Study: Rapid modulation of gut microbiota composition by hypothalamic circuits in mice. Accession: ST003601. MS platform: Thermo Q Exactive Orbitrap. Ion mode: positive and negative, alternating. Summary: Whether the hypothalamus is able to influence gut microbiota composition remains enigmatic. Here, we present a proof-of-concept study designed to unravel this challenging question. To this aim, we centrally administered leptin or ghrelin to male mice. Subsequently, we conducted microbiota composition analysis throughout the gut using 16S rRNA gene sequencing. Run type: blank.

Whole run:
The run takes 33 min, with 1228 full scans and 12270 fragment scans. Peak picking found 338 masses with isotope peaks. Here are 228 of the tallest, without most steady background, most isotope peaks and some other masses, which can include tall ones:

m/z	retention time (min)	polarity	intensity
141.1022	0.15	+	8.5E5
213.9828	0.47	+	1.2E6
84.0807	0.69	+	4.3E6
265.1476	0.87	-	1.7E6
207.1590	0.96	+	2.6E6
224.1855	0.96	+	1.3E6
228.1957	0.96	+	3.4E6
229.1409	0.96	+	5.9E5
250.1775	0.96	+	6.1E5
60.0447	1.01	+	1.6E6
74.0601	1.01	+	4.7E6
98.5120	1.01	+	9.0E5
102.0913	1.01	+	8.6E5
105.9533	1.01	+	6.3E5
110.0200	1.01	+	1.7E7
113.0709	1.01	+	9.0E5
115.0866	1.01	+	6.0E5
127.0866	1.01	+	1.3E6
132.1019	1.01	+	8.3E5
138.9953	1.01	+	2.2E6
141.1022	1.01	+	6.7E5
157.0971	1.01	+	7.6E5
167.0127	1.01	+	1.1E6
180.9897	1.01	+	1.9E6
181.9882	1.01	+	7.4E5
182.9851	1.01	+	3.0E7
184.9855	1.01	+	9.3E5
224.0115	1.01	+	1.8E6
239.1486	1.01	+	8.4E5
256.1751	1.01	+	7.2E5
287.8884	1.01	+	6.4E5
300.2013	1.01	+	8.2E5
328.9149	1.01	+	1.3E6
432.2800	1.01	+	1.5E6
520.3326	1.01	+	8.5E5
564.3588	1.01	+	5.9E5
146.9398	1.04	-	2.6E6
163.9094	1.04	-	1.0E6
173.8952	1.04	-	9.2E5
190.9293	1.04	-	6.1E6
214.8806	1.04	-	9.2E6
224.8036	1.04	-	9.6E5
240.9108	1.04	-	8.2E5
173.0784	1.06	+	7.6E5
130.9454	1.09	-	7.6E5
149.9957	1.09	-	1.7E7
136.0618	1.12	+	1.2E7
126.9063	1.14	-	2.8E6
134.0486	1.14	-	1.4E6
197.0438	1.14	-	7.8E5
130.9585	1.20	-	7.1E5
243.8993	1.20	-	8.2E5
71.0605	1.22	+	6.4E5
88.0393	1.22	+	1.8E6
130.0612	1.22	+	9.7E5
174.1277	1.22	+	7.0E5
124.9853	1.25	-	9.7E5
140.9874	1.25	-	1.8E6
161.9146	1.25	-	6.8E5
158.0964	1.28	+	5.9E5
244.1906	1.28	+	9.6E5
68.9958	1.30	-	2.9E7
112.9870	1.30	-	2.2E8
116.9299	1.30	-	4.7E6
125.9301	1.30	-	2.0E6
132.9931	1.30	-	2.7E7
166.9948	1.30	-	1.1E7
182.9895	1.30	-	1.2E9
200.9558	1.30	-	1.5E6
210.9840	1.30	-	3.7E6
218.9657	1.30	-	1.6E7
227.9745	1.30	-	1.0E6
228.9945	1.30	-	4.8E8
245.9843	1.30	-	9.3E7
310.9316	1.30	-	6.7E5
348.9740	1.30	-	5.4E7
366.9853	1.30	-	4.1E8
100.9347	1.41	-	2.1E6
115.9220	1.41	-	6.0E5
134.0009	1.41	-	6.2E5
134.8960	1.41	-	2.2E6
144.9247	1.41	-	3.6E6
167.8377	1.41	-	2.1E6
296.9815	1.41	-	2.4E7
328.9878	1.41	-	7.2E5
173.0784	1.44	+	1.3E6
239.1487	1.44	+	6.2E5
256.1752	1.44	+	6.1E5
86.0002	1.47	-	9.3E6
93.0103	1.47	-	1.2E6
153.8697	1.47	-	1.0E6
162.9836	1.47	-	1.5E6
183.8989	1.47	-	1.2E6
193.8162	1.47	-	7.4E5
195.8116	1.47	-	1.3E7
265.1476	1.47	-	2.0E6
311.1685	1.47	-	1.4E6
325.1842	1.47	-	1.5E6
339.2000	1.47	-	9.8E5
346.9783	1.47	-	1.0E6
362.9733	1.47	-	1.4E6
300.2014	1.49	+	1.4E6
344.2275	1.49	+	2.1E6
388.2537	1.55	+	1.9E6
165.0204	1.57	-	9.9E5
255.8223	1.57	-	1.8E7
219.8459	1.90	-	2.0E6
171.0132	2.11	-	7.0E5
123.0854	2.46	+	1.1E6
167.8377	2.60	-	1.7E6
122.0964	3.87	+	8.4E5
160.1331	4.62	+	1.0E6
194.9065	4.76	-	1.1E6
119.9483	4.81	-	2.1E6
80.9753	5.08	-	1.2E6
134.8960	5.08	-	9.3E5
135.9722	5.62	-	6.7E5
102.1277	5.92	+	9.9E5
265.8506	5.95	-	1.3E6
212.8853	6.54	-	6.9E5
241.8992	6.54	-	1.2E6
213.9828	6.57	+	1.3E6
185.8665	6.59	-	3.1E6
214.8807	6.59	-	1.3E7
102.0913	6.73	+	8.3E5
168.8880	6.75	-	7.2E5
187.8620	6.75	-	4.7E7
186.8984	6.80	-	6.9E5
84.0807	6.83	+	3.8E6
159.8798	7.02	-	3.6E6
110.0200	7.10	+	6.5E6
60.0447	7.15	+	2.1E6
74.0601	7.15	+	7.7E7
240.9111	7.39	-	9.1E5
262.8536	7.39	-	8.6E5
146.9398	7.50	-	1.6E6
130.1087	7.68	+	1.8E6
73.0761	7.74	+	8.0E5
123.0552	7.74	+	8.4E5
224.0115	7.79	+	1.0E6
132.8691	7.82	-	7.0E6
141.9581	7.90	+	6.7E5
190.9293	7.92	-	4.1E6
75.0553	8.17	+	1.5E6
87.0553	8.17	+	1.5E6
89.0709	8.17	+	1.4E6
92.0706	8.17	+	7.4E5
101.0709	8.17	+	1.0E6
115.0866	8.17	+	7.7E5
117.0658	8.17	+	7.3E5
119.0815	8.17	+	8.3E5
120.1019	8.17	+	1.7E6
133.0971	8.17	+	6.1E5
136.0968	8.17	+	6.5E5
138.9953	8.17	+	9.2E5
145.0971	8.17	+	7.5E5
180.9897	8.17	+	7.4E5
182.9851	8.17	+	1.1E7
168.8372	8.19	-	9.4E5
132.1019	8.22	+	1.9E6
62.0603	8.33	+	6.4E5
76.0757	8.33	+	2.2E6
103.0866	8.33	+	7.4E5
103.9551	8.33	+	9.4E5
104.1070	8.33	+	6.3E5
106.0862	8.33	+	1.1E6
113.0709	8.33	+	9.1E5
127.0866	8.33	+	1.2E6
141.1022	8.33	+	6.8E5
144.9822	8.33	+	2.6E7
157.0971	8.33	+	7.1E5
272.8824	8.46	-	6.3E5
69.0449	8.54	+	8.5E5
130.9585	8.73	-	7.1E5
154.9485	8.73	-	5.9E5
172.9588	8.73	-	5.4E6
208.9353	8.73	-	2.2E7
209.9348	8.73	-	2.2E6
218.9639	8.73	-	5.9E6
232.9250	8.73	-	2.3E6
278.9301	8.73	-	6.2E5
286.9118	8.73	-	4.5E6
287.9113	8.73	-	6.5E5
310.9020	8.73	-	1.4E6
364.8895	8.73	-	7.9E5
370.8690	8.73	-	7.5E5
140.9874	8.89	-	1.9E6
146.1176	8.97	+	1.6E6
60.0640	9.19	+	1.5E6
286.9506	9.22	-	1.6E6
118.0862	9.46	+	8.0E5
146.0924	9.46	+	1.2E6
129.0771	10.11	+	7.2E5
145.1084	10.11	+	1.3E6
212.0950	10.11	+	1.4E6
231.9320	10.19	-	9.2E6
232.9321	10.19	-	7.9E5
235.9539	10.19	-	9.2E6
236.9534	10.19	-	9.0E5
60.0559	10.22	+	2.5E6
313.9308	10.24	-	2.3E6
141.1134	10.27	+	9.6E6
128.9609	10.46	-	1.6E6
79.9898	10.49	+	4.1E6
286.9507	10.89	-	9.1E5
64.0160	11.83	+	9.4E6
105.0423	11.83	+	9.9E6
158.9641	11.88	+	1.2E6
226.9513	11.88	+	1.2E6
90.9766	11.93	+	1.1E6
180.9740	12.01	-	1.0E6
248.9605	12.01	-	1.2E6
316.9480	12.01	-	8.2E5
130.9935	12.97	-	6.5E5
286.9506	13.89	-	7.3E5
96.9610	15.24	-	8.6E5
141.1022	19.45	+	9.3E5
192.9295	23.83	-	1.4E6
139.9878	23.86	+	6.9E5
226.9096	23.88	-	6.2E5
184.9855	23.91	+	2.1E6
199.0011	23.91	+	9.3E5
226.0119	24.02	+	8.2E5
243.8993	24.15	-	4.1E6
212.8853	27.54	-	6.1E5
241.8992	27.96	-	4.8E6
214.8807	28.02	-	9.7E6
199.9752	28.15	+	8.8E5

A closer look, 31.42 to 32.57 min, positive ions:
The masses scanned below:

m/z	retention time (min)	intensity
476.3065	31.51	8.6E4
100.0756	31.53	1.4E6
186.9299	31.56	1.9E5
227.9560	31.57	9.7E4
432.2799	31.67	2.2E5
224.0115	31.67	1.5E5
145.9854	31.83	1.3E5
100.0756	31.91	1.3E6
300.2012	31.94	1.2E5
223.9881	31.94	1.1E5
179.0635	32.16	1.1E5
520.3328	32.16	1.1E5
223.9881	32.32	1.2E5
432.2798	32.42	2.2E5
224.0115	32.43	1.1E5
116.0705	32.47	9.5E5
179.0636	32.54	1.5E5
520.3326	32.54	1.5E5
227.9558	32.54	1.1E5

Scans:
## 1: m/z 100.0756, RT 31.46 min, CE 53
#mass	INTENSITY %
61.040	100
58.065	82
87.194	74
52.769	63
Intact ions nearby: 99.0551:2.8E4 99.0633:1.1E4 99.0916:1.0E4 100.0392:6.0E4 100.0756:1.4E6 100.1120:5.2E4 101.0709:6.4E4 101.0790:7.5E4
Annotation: Best ion formula, uncertain: C5H10NO+. Some main peaks are unassigned, so the spectrum may be mixed.

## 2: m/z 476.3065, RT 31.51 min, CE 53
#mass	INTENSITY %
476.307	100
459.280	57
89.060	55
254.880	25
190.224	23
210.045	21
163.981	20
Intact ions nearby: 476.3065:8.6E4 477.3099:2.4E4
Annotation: [M+NH4]+ of C20H42O11, probably decaethylene glycol, OCCOCCOCCOCCOCCOCCOCCOCCOCCOCCO.
Ranked candidates for C20H42O11 [M+NH4]+: decaethylene glycol, OCCOCCOCCOCCOCCOCCOCCOCCOCCOCCO: 0.75 | not listed: 0.25
Peaks: 89.060 C4H9O2+ | 459.280 C20H43O11+ | 476.307 C20H46NO11+ precursor

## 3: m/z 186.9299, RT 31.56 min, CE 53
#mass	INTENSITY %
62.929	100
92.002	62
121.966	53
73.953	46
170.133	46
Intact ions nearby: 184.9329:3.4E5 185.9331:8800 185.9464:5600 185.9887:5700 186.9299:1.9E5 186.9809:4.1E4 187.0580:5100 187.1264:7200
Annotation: Reads as inorganic or metal-containing ion.

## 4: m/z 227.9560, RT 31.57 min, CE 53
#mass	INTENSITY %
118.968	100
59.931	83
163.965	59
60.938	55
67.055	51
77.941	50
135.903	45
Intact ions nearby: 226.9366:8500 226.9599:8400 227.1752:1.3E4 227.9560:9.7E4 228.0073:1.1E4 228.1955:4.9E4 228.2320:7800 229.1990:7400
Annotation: Reads as inorganic or metal-containing ion.

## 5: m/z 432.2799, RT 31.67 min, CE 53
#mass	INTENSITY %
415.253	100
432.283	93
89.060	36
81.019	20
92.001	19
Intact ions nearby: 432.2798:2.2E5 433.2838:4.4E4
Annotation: [M+NH4]+ of C18H38O10; a weak lead is Nonaethylene glycol, OCCOCCOCCOCCOCCOCCOCCOCCOCCO or something close to it. A better scan would help confirm this.
Ranked candidates for C18H38O10 [M+NH4]+: Nonaethylene glycol, OCCOCCOCCOCCOCCOCCOCCOCCOCCO: 0.33 | not listed: 0.67
Peaks: 89.060 C4H9O2+ | 415.253 C18H39O10+ | 432.283 C18H42NO10+ precursor

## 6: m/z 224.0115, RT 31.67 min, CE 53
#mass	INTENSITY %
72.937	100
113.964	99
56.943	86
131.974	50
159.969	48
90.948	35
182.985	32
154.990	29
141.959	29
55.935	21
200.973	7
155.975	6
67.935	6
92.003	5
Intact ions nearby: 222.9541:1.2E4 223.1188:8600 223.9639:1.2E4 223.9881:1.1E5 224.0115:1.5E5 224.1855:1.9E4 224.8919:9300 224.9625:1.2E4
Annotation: Reads as inorganic or metal-containing ion.

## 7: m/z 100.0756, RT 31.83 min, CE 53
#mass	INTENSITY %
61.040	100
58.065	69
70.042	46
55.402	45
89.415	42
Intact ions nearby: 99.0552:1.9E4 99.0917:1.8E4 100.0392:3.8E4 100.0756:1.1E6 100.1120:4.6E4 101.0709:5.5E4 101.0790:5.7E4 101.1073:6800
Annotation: The ion is C5H10NO+. Some main peaks are unassigned, so the spectrum may be mixed.

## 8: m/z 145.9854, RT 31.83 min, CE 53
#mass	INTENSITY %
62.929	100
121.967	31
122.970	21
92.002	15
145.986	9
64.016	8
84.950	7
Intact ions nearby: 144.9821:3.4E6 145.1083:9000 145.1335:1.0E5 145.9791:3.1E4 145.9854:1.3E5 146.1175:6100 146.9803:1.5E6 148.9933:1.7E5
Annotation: Reads as inorganic or metal-containing ion.

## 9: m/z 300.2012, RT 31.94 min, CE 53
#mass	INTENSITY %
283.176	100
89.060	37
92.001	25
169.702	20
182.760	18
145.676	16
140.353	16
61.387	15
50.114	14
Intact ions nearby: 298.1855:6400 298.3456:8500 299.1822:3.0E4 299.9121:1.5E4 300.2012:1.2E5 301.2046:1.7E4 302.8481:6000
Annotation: [M+NH4]+ of C12H26O7, probably Hexaethylene glycol, OCCOCCOCCOCCOCCOCCO. A better scan would help confirm this.
Ranked candidates for C12H26O7 [M+NH4]+: Hexaethylene glycol, OCCOCCOCCOCCOCCOCCO: 0.71 | not listed: 0.29
Peaks: 89.060 C4H9O2+ | 283.176 C12H27O7+

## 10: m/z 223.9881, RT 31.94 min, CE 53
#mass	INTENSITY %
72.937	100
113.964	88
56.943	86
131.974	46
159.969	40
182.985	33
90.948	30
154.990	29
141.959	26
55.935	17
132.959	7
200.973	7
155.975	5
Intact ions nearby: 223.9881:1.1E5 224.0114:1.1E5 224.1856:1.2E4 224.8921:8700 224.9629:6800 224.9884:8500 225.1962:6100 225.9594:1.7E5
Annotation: Reads as inorganic or metal-containing ion. The spectrum may be mixed.

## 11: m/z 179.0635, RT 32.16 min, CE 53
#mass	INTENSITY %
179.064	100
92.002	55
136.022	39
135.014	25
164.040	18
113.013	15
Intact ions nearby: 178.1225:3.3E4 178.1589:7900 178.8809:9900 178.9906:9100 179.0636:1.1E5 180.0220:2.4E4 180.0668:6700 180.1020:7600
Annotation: Ion C9H11N2S+, likely [M+H]+ of C9H10N2S; structure open. A better scan would help confirm this.
Ranked candidates: N,N-dimethyl-1,3-benzothiazol-2-amine, CN(C)c1nc2ccccc2s1 as [M+H]+: 0.17 | N,N-dimethyl-1,3-benzothiazol-1-ium-1-amine, CN(C)[s+]1cnc2ccccc21 as [M]+: 0.05 | not listed: 0.78
Peaks: 135.014 C7H5NS+• | 136.022 C7H6NS+ | 164.040 C8H8N2S+• | 179.064 C9H11N2S+ precursor

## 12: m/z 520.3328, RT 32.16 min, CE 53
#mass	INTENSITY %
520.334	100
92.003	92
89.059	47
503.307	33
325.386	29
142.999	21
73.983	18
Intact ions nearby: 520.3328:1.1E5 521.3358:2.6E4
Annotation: Precursor loses NH3 to 503.307. No confident formula. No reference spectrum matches.

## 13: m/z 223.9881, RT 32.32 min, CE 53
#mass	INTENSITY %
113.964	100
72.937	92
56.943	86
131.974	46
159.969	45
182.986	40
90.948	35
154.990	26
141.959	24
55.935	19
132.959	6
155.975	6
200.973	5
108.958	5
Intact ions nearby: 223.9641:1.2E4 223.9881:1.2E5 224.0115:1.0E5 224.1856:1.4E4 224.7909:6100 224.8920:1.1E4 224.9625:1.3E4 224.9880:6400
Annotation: Reads as inorganic or metal-containing ion. The spectrum may be mixed.

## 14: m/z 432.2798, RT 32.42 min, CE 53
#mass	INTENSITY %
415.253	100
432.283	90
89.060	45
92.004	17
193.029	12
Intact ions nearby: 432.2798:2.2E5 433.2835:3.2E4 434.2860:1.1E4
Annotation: Best ion formula, uncertain: C18H42NO10+. A better scan would help confirm this.

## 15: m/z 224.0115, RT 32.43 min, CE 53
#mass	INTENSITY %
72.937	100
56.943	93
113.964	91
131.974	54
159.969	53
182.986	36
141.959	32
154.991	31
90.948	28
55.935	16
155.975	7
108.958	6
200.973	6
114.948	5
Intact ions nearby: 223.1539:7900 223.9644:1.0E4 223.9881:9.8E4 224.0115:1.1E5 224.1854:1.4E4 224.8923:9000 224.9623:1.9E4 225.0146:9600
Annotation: Reads as inorganic or metal-containing ion. The spectrum may be mixed.

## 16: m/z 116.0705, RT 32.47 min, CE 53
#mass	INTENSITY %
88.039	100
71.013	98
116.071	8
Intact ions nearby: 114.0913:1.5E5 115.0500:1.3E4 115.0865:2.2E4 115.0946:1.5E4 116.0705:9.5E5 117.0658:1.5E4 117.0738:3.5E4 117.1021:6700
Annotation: The ion is C5H10NO2+.
Ranked candidates: Ethyl propiolate, C#CC(=O)OCC as [M+NH4]+: 0.25 | 3-amino-2-ethoxyprop-2-enal, CCOC(C=O)=CN as [M+H]+: 0.04 | not listed: 0.71
Peaks: 71.013 C3H3O2+ | 88.039 C3H6NO2+ | 116.071 C5H10NO2+ precursor

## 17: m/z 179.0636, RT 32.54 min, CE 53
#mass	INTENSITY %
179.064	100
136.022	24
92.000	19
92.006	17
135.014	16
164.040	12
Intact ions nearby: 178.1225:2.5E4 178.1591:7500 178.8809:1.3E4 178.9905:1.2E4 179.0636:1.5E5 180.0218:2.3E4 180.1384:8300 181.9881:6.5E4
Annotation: Ion C9H11N2S+, likely [M+H]+ of C9H10N2S; structure open.
Peaks: 135.014 C7H5NS+• | 136.022 C7H6NS+ | 164.040 C8H8N2S+• | 179.064 C9H11N2S+ precursor

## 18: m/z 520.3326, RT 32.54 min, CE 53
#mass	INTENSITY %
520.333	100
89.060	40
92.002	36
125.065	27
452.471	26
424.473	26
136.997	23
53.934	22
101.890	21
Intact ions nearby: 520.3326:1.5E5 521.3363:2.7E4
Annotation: Tentatively undecaethylene glycol, OCCOCCOCCOCCOCCOCCOCCOCCOCCOCCOCCO (C22H46O12, [M+NH4]+).

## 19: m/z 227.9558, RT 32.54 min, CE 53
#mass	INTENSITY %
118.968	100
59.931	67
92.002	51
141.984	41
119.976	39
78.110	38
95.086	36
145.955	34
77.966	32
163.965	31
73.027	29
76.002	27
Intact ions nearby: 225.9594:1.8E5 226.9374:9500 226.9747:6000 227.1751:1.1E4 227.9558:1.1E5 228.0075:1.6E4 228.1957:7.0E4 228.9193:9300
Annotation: Reads as inorganic or metal-containing ion.

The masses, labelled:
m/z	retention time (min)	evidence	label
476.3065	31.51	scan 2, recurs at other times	likely decaethylene glycol, C20H42O11 [M+NH4]+, usually a lab contaminant (perhaps background, or a peak's tail)
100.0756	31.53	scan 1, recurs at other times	tentatively C5H10NO+ (the spectrum may be mixed) (perhaps background, or a peak's tail)
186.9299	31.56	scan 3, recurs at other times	probably an inorganic or metal-containing ion (perhaps background, or a peak's tail)
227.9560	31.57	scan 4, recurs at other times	probably an inorganic or metal-containing ion (perhaps background, or a peak's tail)
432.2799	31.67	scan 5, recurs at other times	tentatively Nonaethylene glycol or an isomer, C18H38O10 [M+NH4]+, usually a lab contaminant (perhaps background, or a peak's tail)
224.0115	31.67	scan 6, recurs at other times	probably an inorganic or metal-containing ion (perhaps background, or a peak's tail)
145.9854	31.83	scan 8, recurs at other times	probably an inorganic or metal-containing ion (perhaps background, or a peak's tail)
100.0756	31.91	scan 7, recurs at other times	probably C5H10NO+ (the spectrum may be mixed) (perhaps background, or a peak's tail)
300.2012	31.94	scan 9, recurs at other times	likely Hexaethylene glycol, C12H26O7 [M+NH4]+, usually a lab contaminant (perhaps background, or a peak's tail)
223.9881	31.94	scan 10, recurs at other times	probably an inorganic or metal-containing ion (perhaps background, or a peak's tail)
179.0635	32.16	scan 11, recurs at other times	probably C9H10N2S [M+H]+ (perhaps background, or a peak's tail)
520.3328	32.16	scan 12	no label
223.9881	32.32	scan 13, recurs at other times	probably an inorganic or metal-containing ion (perhaps background, or a peak's tail)
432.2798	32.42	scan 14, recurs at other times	tentatively C18H42NO10+ (perhaps background, or a peak's tail)
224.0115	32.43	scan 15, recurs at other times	probably an inorganic or metal-containing ion (perhaps background, or a peak's tail)
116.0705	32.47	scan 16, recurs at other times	C5H10NO2+ (perhaps background, or a peak's tail)
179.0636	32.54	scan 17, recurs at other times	probably C9H10N2S [M+H]+ (perhaps background, or a peak's tail)
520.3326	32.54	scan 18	tentatively undecaethylene glycol, C22H46O12 [M+NH4]+, usually a lab contaminant
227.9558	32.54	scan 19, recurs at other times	probably an inorganic or metal-containing ion (perhaps background, or a peak's tail)